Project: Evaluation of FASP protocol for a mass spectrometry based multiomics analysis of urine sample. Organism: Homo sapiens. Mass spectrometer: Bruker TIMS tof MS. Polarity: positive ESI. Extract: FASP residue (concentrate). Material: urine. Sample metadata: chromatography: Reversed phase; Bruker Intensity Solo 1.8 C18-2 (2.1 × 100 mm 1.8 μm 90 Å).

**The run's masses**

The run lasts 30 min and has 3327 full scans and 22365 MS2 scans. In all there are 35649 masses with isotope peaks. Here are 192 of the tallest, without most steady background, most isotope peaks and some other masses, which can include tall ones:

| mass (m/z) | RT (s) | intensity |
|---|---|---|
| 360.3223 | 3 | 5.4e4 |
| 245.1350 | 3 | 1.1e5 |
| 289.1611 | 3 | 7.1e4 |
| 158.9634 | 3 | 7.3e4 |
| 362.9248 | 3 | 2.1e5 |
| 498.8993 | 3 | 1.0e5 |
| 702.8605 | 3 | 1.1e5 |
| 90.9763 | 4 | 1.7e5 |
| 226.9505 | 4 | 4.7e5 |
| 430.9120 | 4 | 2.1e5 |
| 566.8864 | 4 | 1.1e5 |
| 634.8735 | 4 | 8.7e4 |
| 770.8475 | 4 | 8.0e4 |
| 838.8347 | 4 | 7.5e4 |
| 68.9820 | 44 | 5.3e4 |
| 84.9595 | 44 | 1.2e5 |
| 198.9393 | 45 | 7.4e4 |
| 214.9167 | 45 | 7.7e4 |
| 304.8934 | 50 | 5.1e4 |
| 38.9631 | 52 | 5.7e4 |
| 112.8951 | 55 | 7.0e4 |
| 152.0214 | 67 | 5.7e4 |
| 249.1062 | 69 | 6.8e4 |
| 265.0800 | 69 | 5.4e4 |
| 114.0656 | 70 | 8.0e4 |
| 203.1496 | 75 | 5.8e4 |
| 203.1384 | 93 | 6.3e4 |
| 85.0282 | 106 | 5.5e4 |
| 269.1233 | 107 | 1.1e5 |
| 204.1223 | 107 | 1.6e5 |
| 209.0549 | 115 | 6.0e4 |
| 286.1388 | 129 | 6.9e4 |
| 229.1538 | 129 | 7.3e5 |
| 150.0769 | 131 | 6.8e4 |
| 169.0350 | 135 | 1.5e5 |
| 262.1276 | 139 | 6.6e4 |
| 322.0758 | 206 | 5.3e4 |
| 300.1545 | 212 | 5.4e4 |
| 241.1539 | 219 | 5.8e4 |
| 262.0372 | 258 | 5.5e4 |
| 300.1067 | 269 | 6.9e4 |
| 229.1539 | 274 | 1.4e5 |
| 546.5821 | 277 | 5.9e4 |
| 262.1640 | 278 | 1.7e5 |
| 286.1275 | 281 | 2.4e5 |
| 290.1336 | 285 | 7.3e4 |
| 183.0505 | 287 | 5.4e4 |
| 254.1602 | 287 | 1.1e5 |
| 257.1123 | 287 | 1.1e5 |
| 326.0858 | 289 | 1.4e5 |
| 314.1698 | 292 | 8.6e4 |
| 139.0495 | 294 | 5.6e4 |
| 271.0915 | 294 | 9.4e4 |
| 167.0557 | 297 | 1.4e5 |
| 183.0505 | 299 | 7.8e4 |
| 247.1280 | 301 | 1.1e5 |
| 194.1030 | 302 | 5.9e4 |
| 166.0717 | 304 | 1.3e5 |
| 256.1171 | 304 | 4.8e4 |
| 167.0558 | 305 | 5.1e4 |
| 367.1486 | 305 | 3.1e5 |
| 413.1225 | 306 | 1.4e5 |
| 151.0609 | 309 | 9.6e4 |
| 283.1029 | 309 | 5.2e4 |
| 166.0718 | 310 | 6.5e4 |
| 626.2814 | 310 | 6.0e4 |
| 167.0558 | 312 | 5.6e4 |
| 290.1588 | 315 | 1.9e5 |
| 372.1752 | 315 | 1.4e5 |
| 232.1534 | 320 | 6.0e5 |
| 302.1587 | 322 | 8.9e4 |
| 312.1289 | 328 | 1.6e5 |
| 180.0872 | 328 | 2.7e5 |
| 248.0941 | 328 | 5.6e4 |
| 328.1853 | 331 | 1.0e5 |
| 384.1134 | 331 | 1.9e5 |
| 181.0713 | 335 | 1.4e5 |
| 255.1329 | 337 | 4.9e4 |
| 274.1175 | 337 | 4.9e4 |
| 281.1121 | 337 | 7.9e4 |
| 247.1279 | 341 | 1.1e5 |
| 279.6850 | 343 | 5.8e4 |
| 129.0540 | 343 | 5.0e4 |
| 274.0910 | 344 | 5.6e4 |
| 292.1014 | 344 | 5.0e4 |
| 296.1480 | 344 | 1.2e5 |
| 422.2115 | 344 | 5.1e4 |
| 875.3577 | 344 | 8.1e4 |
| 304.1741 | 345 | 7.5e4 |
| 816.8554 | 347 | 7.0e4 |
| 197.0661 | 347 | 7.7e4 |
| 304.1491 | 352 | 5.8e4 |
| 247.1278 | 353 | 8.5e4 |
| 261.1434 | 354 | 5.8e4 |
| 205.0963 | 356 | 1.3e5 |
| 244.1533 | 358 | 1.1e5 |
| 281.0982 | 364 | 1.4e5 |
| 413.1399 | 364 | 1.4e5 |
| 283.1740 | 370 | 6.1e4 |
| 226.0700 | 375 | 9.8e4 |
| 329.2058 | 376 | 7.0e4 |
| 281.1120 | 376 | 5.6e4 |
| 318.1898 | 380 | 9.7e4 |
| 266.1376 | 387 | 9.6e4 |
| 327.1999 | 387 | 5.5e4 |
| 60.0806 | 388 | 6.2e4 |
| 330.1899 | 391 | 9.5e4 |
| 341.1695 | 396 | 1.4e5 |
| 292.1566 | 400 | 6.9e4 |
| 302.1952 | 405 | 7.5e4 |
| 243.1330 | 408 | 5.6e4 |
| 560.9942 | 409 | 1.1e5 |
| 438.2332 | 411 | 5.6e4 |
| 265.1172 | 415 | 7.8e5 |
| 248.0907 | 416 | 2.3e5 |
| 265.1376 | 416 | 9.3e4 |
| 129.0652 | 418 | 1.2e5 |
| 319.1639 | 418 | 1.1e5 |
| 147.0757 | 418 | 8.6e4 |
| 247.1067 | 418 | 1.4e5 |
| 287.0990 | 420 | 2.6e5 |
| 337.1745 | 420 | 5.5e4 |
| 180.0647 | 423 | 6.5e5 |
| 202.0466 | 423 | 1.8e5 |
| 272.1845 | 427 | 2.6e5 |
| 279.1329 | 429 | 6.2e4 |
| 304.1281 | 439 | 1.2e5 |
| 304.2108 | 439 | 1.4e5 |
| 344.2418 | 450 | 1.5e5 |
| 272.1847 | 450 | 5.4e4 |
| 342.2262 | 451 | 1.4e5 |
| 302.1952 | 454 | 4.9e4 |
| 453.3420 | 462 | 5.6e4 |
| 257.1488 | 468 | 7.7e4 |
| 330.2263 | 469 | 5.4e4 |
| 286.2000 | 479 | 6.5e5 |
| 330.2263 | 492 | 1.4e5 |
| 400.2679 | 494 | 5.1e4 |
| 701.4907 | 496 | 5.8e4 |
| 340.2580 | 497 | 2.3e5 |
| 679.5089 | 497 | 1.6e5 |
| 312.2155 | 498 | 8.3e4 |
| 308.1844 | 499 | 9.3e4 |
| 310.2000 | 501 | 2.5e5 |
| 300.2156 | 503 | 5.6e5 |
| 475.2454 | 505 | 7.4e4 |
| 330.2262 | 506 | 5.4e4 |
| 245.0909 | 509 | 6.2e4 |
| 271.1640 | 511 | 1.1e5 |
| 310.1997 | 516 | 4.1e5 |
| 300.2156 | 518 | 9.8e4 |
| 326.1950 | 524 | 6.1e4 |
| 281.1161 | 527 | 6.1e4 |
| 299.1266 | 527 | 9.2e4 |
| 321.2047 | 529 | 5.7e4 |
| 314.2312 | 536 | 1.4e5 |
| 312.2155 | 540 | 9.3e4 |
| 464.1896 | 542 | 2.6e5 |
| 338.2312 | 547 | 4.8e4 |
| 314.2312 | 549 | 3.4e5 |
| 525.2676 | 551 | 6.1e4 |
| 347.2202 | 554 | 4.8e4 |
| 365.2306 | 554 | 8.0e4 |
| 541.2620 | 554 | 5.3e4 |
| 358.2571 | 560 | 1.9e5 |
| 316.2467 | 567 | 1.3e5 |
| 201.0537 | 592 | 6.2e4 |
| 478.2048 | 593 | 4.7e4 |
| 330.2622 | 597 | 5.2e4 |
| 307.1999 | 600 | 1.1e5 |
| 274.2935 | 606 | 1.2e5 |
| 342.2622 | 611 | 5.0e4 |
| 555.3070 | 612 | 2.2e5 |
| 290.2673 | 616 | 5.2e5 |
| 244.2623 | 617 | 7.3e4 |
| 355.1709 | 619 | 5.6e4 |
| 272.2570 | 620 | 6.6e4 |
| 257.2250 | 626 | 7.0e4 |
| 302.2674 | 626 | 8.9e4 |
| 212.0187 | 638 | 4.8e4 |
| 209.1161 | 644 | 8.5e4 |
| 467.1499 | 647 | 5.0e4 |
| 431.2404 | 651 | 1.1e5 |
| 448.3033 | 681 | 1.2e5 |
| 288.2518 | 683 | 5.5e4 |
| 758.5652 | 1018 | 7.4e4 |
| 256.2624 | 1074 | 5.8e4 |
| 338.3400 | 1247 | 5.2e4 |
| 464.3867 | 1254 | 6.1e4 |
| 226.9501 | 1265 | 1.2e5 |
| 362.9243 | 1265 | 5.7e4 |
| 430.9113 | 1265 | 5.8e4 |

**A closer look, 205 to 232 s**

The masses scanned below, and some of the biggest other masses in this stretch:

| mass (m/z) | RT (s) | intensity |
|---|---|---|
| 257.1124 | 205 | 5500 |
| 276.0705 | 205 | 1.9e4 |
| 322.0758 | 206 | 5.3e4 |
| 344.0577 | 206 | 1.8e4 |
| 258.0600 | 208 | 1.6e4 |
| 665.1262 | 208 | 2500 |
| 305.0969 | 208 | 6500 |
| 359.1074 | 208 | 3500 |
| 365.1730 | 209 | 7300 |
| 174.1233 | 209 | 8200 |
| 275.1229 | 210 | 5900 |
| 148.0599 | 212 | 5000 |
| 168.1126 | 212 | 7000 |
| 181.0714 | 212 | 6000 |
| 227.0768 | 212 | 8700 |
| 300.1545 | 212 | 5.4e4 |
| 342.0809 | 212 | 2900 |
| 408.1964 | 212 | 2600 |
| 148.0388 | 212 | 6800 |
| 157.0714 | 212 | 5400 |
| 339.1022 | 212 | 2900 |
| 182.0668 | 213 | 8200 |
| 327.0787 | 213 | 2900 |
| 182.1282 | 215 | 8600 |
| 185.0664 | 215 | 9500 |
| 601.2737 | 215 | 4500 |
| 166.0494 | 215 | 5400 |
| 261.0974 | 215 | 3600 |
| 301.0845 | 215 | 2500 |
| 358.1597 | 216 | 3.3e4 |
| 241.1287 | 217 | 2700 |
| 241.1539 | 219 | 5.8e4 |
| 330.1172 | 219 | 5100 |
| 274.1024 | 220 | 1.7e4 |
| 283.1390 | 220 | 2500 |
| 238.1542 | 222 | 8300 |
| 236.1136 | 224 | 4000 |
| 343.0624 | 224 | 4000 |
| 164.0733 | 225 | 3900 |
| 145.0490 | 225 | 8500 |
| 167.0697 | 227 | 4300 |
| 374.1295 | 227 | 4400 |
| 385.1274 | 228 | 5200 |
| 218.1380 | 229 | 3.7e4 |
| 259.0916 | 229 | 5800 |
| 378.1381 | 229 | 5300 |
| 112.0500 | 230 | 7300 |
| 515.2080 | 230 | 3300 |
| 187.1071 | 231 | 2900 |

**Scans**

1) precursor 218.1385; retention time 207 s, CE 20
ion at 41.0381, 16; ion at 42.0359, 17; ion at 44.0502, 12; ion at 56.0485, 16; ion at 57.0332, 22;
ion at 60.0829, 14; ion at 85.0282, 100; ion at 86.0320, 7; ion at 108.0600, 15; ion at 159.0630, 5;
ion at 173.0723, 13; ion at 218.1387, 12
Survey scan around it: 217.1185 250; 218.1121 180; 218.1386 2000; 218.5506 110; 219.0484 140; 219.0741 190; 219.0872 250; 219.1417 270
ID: Composition C10H20NO4+; not identified further.
Peak assignments:
- m/z 41.0381 C3H5+ loss of C7H15NO4
- m/z 44.0502 C2H6N+ loss of C8H14O4
- m/z 56.0485 C3H6N+ loss of C7H14O4
- m/z 57.0332 C3H5O+ loss of C7H15NO3
- m/z 85.0282 C4H5O2+ loss of C6H15NO2
- m/z 218.1387 C10H20NO4+ precursor

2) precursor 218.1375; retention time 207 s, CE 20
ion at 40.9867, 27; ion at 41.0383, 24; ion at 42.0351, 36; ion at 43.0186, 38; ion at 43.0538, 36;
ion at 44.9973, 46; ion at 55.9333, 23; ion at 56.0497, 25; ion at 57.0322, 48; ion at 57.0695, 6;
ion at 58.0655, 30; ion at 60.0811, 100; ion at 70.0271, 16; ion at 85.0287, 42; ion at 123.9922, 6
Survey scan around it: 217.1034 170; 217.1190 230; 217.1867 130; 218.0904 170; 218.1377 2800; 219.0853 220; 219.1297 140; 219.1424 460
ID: Composition C10H20NO4+; not identified further.
Peak assignments:
- m/z 41.0383 C3H5+ loss of C7H15NO4
- m/z 43.0186 C2H3O+ loss of C8H17NO3
- m/z 43.0538 C3H7+ loss of C7H13NO4
- m/z 44.9973 CHO2+ loss of C9H19NO2
- m/z 56.0497 C3H6N+ loss of C7H14O4
- m/z 57.0695 C4H9+ loss of C6H11NO4
- m/z 58.0655 C3H8N+ loss of C7H12O4
- m/z 60.0811 C3H10N+ loss of C7H10O4
- m/z 85.0287 C4H5O2+ loss of C6H15NO2

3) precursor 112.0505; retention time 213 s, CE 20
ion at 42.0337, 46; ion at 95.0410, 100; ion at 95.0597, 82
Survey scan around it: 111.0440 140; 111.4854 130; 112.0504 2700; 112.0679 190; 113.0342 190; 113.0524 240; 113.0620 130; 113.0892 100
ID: Tentative composition C4H6N3O+. This scan alone may not settle the call. Some main peaks are unassigned, so the spectrum may be mixed.

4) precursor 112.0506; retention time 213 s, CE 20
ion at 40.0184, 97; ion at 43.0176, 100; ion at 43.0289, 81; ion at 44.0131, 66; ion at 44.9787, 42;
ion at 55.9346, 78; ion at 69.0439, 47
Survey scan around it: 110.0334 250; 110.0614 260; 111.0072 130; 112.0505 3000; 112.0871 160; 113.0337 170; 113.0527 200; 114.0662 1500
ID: Tentatively Cytosine, N=c1ccnc(O)[nH]1 (C4H5N3O, [M+H]+). This scan alone may not settle the call.
Possible structures for C4H5N3O [M+H]+ (probability):
- Cytosine, N=c1ccnc(O)[nH]1 0.55
- other 0.45
Peak assignments:
- m/z 40.0184 C2H2N+ loss of C2H4N2O
- m/z 43.0176 C2H3O+ loss of C2H3N3
- m/z 44.0131 CH2NO+ loss of C3H4N2
- m/z 69.0439 C3H5N2+ loss of HNCO

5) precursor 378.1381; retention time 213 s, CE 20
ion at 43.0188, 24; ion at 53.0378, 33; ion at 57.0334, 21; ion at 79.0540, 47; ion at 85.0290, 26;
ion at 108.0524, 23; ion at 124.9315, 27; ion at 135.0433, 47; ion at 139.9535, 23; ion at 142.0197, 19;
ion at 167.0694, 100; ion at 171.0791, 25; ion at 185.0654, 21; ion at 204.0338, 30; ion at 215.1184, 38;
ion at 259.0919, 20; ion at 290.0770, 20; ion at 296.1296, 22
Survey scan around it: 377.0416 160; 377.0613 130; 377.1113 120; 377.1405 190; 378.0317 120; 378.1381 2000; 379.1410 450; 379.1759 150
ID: Tentative composition C15H24NO10+. This scan alone may not settle the call.
Peak assignments:
- m/z 53.0378 C4H5+
- m/z 57.0334 C3H5O+
- m/z 79.0540 C6H7+
- m/z 85.0290 C4H5O2+
- m/z 135.0433 C8H7O2+
- m/z 167.0694 C9H11O3+
- m/z 171.0791 C12H11O+
- m/z 185.0654 C5H13O7+ loss of C10H11NO3
- m/z 204.0338 C3H10NO9+ loss of C12H14O
- m/z 290.0770 C15H14O6+•

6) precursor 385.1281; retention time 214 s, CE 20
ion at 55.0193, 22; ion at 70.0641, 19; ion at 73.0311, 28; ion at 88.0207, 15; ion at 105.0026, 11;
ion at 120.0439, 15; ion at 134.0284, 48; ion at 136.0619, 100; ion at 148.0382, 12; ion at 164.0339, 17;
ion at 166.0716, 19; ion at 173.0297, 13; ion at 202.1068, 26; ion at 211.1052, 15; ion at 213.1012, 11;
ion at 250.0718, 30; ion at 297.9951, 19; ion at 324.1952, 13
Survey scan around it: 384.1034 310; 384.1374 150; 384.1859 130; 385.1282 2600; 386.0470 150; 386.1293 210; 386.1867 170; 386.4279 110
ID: Tentatively S-adenosylhomocysteine, Nc1ncnc2c1ncn2C1OC(CSCCC(N)C(=O)O)C(O)C1O (C14H20N6O5S, [M+H]+). Class: 5'-deoxyribonucleosides.
Possible structures for C14H20N6O5S [M+H]+ (probability):
- S-adenosylhomocysteine, Nc1ncnc2c1ncn2C1OC(CSCCC(N)C(=O)O)C(O)C1O 0.54
- other 0.46
Peak assignments:
- m/z 70.0641 C4H8N+
- m/z 88.0207 C3H6NS+
- m/z 120.0439 C7H6NO+
- m/z 136.0619 C5H6N5+
- m/z 148.0382 C8H6NO2+
- m/z 164.0339 C8H6NO3+
- m/z 166.0716 C6H8N5O+
- m/z 173.0297 C4H5N4O4+
- m/z 202.1068 C9H16NO4+ loss of C5H5N5OS
- m/z 211.1052 C8H13N5O2+•
- m/z 250.0718 C13H8N5O+

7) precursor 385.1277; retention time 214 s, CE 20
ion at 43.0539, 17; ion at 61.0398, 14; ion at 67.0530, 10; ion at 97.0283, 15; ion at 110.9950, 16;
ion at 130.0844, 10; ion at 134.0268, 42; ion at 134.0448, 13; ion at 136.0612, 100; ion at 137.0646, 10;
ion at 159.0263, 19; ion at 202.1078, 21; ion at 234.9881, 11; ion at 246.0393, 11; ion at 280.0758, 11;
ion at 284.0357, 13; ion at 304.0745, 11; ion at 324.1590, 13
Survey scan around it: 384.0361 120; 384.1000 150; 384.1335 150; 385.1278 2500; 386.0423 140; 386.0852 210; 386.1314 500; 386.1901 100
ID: Tentatively S-adenosylhomocysteine, Nc1ncnc2c1ncn2C1OC(CSCCC(N)C(=O)O)C(O)C1O (C14H20N6O5S, [M+H]+). Class: 5'-deoxyribonucleosides.
Possible structures for C14H20N6O5S [M+H]+ (probability):
- S-adenosylhomocysteine, Nc1ncnc2c1ncn2C1OC(CSCCC(N)C(=O)O)C(O)C1O 0.62
- NC(CCS)C(=O)Nc1ncnc2c1ncn2C1OC(CO)C(O)C1O 0.04
- other 0.34
Peak assignments:
- m/z 43.0539 C3H7+
- m/z 97.0283 C5H5O2+
- m/z 110.9950 C4HNO3+•
- m/z 134.0268 C4H8NO2S+
- m/z 136.0612 C5H6N5+
- m/z 202.1078 C10H12N5+ loss of C4H9NO5S
- m/z 284.0357 C13H8N4O2S+•

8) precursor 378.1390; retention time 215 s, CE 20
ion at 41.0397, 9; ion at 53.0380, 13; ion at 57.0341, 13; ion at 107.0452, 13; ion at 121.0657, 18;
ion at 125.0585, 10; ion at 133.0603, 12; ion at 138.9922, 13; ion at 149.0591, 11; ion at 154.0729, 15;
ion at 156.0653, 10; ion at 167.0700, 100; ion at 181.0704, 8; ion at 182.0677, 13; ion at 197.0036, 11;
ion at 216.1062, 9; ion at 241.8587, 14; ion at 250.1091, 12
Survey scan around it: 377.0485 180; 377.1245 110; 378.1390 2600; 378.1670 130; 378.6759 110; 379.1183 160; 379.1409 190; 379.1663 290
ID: Tentative composition C15H24NO10+. This scan alone may not settle the call.
Peak assignments:
- m/z 53.0380 C4H5+
- m/z 57.0341 C3H5O+
- m/z 125.0585 C7H9O2+
- m/z 149.0591 C9H9O2+
- m/z 156.0653 C7H10NO3+
- m/z 167.0700 C9H11O3+
- m/z 181.0704 C6H13O6+ loss of C9H11NO4

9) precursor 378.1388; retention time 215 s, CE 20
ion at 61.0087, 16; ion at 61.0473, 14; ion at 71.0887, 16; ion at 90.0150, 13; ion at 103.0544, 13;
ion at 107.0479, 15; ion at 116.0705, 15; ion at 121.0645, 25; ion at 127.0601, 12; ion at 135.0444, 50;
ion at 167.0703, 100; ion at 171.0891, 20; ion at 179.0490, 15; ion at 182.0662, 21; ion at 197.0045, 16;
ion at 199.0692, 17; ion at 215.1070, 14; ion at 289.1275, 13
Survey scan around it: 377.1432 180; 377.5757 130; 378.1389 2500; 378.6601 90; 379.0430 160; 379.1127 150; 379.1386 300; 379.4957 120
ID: Tentative composition C15H24NO10+. This scan alone may not settle the call.
Peak assignments:
- m/z 103.0544 C8H7+
- m/z 107.0479 C7H7O+
- m/z 121.0645 C8H9O+
- m/z 135.0444 C8H7O2+
- m/z 167.0703 C9H11O3+
- m/z 179.0490 C13H7O+
- m/z 182.0662 C5H12NO6+ loss of C10H12O4
- m/z 289.1275 C13H21O7+ loss of C2H3NO3

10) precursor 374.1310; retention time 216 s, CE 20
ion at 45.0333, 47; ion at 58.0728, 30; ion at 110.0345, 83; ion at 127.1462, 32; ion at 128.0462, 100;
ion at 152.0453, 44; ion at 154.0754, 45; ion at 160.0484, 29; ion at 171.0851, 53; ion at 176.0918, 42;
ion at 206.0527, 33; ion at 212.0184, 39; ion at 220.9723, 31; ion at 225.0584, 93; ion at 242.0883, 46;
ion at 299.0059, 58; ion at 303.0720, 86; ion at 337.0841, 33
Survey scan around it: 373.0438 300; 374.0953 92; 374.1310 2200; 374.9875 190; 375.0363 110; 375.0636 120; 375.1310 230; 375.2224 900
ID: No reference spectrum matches. Formula: undetermined. Losses from the precursor: C5H8O4 to 242.0883. By mass alone: 110.0345 C4H4N3O+, 45.0333 C2H5O+.

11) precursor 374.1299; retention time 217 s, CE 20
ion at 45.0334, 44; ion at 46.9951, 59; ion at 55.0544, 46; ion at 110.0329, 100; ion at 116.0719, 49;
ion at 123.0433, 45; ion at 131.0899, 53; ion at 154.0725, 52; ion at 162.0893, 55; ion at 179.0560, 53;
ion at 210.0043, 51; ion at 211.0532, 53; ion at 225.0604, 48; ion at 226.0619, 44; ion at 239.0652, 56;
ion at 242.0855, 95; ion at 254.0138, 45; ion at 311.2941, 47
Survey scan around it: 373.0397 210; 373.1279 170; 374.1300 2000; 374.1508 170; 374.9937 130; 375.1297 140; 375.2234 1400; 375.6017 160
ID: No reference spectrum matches. Formula: undetermined. By mass alone: 123.0433 C7H7O2+, 55.0544 C4H7+, 45.0334 C2H5O+.

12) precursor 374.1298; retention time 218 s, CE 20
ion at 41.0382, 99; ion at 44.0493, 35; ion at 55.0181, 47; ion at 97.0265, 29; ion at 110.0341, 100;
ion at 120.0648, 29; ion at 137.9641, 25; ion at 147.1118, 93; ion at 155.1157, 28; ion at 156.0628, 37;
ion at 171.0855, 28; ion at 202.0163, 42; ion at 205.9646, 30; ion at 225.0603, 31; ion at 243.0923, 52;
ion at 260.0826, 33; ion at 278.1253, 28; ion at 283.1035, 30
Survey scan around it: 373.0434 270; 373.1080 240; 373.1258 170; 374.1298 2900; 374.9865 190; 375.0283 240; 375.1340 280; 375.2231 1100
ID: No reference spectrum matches. Formula: undetermined. By mass alone: 147.1118 C6H15N2O2+, 120.0648 C4H10NO3+, 110.0341 C4H4N3O+, 55.0181 C3H3O+, 44.0493 C2H6N+, 41.0382 C3H5+.

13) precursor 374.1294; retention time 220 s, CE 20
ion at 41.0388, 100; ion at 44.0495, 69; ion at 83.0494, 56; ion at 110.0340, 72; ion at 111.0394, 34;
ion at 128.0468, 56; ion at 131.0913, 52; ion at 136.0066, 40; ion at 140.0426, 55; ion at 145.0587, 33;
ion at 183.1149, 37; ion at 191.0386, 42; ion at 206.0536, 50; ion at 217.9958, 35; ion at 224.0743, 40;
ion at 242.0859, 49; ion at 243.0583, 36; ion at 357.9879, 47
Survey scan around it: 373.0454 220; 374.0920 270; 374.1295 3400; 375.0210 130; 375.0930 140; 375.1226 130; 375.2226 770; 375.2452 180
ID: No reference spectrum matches. Formula: undetermined. By mass alone: 110.0340 C4H4N3O+, 83.0494 C5H7O+, 44.0495 C2H6N+, 41.0388 C3H5+.

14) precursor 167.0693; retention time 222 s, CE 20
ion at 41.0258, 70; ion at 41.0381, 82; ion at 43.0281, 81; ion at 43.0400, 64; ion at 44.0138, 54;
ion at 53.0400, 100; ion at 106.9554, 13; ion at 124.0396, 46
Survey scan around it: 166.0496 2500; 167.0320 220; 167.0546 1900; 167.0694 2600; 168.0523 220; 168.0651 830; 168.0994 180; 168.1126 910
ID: Comes out with scan 5, whose fragments include this mass, so it may be a piece broken off in the ion source. From this scan alone: Tentative composition C9H11O3+. This scan alone may not settle the call. Some main peaks are unassigned, so the spectrum may be mixed.

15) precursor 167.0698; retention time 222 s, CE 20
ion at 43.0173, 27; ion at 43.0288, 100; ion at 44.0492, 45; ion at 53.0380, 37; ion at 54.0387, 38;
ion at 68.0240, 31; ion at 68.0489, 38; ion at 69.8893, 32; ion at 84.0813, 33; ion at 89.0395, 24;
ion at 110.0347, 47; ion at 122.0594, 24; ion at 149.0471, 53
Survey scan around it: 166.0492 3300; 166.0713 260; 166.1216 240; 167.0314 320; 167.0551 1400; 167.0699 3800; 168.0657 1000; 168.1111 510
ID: Appears at about the same time as scan 5, which has this ion among its fragments, so it may be a piece broken off in the ion source. Going by this scan only: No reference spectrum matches. Formula: undetermined. By mass alone: 122.0594 C7H8NO+, 110.0347 C4H4N3O+, 53.0380 C4H5+, 44.0492 C2H6N+, 43.0173 C2H3O+.

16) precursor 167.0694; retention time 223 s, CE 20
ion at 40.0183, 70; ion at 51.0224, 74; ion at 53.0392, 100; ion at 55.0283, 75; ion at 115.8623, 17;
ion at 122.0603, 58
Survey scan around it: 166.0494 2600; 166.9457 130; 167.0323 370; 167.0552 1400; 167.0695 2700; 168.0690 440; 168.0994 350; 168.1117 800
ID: Appears at about the same time as scan 5, whose fragments include this mass, so it may be a piece broken off in the ion source. Without that clue: C9H11O3+; most likely C9H10O3 as [M+H]+. No structure assigned. Some main peaks are unassigned, so the spectrum may be mixed.

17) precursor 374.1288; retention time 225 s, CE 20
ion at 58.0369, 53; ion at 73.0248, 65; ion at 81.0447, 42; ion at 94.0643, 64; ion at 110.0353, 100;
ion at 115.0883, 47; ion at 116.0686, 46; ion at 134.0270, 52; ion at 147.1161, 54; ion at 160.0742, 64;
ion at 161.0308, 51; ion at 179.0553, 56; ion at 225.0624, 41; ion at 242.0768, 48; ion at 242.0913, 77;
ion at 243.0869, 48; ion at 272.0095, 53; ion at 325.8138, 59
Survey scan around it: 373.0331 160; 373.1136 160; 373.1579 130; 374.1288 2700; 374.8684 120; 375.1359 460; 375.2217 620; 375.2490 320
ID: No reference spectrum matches. Formula: undetermined. By mass alone: 147.1161 C11H15+, 94.0643 C6H8N+, 81.0447 C4H5N2+.

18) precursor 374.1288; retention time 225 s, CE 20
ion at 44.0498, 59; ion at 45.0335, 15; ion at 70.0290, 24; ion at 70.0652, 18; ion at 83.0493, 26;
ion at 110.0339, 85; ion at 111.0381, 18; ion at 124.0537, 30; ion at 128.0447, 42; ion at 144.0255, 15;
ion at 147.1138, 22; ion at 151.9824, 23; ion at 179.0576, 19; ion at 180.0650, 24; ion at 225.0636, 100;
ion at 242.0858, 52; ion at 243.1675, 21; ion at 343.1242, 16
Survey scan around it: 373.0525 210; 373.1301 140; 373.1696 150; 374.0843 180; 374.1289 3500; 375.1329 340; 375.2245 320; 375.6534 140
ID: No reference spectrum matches. Ranked ion formulas (unconfirmed): C13H20N5O8+, score 0.53. Top candidate: [M+H]+ of C13H19N5O8. If C13H20N5O8+: fragments: 242.0858 C7H16NO8+, 180.0650 C9H10NO3+, 151.9824 C2H2NO7+, 128.0447 C4H6N3O2+, 110.0339 C4H4N3O+, 83.0493 C5H7O+, 70.0652 C4H8N+, 70.0290 C3H4NO+, 45.0335 C2H5O+, 44.0498 C2H6N+.

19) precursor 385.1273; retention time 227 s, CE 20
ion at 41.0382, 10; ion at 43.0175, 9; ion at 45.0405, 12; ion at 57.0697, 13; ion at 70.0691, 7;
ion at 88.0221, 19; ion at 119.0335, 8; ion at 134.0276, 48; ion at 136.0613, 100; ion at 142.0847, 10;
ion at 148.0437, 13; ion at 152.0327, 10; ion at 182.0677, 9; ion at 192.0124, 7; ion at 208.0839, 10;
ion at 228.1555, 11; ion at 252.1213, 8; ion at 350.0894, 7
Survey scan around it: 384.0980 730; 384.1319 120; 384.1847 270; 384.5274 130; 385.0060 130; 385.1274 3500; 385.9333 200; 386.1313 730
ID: Tentatively S-adenosylhomocysteine, Nc1ncnc2c1ncn2C1OC(CSCCC(N)C(=O)O)C(O)C1O (C14H20N6O5S, [M+H]+). Class: 5'-deoxyribonucleosides.
Possible structures for C14H20N6O5S [M+H]+ (probability):
- S-adenosylhomocysteine, Nc1ncnc2c1ncn2C1OC(CSCCC(N)C(=O)O)C(O)C1O 0.62
- other 0.38
Peak assignments:
- m/z 41.0382 C3H5+
- m/z 43.0175 C2H3O+
- m/z 57.0697 C4H9+
- m/z 88.0221 C3H6NS+
- m/z 119.0335 C4H7O4+
- m/z 136.0613 C5H6N5+
- m/z 152.0327 C7H6NO3+
- m/z 350.0894 C14H16N5O4S+ loss of H2O + NH3

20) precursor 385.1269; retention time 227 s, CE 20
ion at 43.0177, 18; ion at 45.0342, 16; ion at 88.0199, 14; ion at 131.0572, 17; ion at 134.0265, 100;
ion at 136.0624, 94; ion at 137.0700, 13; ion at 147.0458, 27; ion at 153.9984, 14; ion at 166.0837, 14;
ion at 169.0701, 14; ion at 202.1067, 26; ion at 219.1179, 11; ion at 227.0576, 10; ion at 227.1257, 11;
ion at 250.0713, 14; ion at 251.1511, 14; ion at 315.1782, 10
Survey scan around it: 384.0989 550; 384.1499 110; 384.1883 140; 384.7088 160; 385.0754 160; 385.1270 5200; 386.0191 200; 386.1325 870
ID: Likely S-adenosylhomocysteine, Nc1ncnc2c1ncn2C1OC(CSCCC(N)C(=O)O)C(O)C1O (C14H20N6O5S, [M+H]+). Class: 5'-deoxyribonucleosides.
Possible structures for C14H20N6O5S [M+H]+ (probability):
- S-adenosylhomocysteine, Nc1ncnc2c1ncn2C1OC(CSCCC(N)C(=O)O)C(O)C1O 0.76
- Nc1ccnc2c1nnn2C1OC(CSCCC(N)C(=O)O)C(O)C1O 0.11
- Nc1ncnc2c1N=NC2C1OC(CSCCC(N)C(=O)O)C(O)C1O 0.04
- other 0.09
Peak assignments:
- m/z 43.0177 C2H3O+
- m/z 45.0342 C2H5O+
- m/z 134.0265 C4H8NO2S+ (*SCCC(N)C(=O)O)
- m/z 136.0624 C7H8N2O+•
- m/z 137.0700 C7H9N2O+
- m/z 202.1067 C9H16NO4+ loss of C5H5N5OS
- m/z 227.1257 C10H17N3O3+•
- m/z 250.0713 C13H8N5O+

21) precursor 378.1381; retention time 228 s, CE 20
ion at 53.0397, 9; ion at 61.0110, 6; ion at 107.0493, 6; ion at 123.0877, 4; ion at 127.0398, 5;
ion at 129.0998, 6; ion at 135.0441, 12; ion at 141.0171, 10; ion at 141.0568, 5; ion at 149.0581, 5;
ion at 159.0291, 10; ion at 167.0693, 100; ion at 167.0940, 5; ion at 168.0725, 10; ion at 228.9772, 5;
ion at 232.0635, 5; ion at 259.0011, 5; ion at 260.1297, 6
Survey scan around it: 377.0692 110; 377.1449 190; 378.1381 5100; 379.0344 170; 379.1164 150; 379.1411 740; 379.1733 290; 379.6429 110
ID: Tentative composition C15H24NO10+. Class: Organooxygen compounds.
Peak assignments:
- m/z 107.0493 C7H7O+
- m/z 135.0441 C8H7O2+
- m/z 141.0171 C6H5O4+
- m/z 159.0291 C6H7O5+
- m/z 167.0693 C9H11O3+

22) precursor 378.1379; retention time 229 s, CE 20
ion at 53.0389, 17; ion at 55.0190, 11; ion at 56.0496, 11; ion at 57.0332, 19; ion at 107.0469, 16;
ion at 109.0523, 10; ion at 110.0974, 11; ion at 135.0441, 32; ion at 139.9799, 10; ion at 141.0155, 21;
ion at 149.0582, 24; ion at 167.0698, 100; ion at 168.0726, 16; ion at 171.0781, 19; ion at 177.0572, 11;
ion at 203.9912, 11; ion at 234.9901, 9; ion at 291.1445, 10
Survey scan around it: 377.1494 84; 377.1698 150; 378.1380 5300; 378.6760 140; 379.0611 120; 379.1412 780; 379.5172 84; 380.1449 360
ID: C15H24NO10+; most likely C15H20O10 as [M+NH4]+. No structure assigned.
Possible structures for C15H20O10 [M+NH4]+ (probability):
- 3-Methoxy-4-hydroxyphenylglycol glucuronide, COc1cc(C(O)CO)ccc1OC1OC(C(=O)O)C(O)C(O)C1O 0.06
- COc1cc(C(O)COC2OC(C(=O)O)C(O)C(O)C2O)ccc1O 0.04
- other 0.90
Peak assignments:
- m/z 53.0389 C4H5+
- m/z 57.0332 C3H5O+
- m/z 135.0441 C8H7O2+
- m/z 149.0582 C9H9O2+
- m/z 167.0698 C9H11O3+
- m/z 177.0572 C13H7N+•

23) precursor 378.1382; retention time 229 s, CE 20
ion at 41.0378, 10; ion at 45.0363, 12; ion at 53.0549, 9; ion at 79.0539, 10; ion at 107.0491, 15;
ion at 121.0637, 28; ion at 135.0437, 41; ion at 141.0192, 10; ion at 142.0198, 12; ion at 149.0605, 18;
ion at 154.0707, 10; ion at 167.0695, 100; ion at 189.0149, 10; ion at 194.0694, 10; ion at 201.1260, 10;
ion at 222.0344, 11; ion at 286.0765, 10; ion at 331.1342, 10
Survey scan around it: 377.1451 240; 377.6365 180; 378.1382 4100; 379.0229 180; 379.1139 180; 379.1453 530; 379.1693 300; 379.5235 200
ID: C15H24NO10+; most likely C15H20O10 as [M+NH4]+. No structure assigned.
Peak assignments:
- m/z 41.0378 C3H5+
- m/z 79.0539 C6H7+
- m/z 107.0491 C7H7O+
- m/z 121.0637 C8H9O+
- m/z 135.0437 C8H7O2+
- m/z 154.0707 C4H12NO5+
- m/z 167.0695 C9H11O3+
- m/z 201.1260 C14H17O+
- m/z 286.0765 C8H16NO10+ loss of C7H8

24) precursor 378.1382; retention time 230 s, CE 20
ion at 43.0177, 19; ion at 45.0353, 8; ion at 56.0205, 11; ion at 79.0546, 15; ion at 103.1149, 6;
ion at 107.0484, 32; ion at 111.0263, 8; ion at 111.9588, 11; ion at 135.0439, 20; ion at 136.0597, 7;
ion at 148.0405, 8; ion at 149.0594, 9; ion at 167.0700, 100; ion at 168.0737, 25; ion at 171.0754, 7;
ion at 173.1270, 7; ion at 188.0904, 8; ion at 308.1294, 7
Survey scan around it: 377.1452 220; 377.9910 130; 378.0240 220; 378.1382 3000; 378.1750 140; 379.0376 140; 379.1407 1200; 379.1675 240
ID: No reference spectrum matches. Formula: undetermined. By mass alone: 171.0754 C7H11N2O3+, 167.0700 C9H11O3+, 107.0484 C7H7O+, 79.0546 C6H7+, 43.0177 C2H3O+.

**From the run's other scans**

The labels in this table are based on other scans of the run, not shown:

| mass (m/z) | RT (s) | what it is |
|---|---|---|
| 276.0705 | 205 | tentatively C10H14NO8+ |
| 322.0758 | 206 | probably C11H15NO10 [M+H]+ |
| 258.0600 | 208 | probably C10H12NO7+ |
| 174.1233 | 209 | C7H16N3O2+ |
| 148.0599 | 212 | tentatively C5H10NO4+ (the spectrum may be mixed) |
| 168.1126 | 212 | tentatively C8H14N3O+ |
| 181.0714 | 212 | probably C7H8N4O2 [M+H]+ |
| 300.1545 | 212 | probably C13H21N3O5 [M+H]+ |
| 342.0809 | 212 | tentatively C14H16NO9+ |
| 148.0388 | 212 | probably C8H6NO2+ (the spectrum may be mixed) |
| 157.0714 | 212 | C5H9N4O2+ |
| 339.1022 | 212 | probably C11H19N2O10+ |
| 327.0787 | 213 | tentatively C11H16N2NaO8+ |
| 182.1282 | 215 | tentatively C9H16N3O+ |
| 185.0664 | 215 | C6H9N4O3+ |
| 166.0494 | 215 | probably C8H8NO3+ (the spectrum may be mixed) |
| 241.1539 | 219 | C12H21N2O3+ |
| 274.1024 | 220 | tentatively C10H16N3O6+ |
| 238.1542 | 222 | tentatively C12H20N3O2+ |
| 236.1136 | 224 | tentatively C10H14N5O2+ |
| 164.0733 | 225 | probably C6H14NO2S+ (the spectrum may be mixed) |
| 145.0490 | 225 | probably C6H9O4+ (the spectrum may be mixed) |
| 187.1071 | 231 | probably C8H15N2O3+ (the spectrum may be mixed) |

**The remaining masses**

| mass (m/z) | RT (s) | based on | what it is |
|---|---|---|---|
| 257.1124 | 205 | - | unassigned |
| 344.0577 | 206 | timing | probably [M+Na]+ of the molecule that gives 322.0758 (C11H15NO10) |
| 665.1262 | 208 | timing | probably [2M+Na]+ of the molecule that gives 322.0758 (C11H15NO10) |
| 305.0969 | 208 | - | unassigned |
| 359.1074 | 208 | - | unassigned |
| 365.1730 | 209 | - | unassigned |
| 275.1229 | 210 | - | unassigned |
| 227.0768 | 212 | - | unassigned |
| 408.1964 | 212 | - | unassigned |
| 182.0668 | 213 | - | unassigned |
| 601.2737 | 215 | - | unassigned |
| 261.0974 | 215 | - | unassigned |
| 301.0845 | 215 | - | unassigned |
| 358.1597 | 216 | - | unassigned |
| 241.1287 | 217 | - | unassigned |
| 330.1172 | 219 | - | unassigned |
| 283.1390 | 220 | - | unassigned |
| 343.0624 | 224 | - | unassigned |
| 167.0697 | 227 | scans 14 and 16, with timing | C9H11O3+, probably an in-source fragment of the molecule that gives 378.1381 (C15H20O10) |
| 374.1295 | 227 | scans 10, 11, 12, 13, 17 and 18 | unassigned |
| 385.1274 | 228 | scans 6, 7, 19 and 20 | likely S-adenosylhomocysteine, C14H20N6O5S [M+H]+ |
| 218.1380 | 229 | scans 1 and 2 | C10H20NO4+ |
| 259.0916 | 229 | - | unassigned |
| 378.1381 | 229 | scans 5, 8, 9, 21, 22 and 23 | probably C15H20O10 [M+NH4]+ |
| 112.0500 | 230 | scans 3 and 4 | tentatively Cytosine, C4H5N3O [M+H]+ |
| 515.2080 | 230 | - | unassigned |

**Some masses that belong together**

- At 206 s, 3 masses probably come from one molecule, C11H15NO10: 322.0758 [M+H]+, 344.0577 [M+Na]+ and 665.1262 [2M+Na]+.
- At 229 s, 2 masses probably come from one molecule, C15H20O10: 378.1381 [M+NH4]+ and 167.0697 fragment.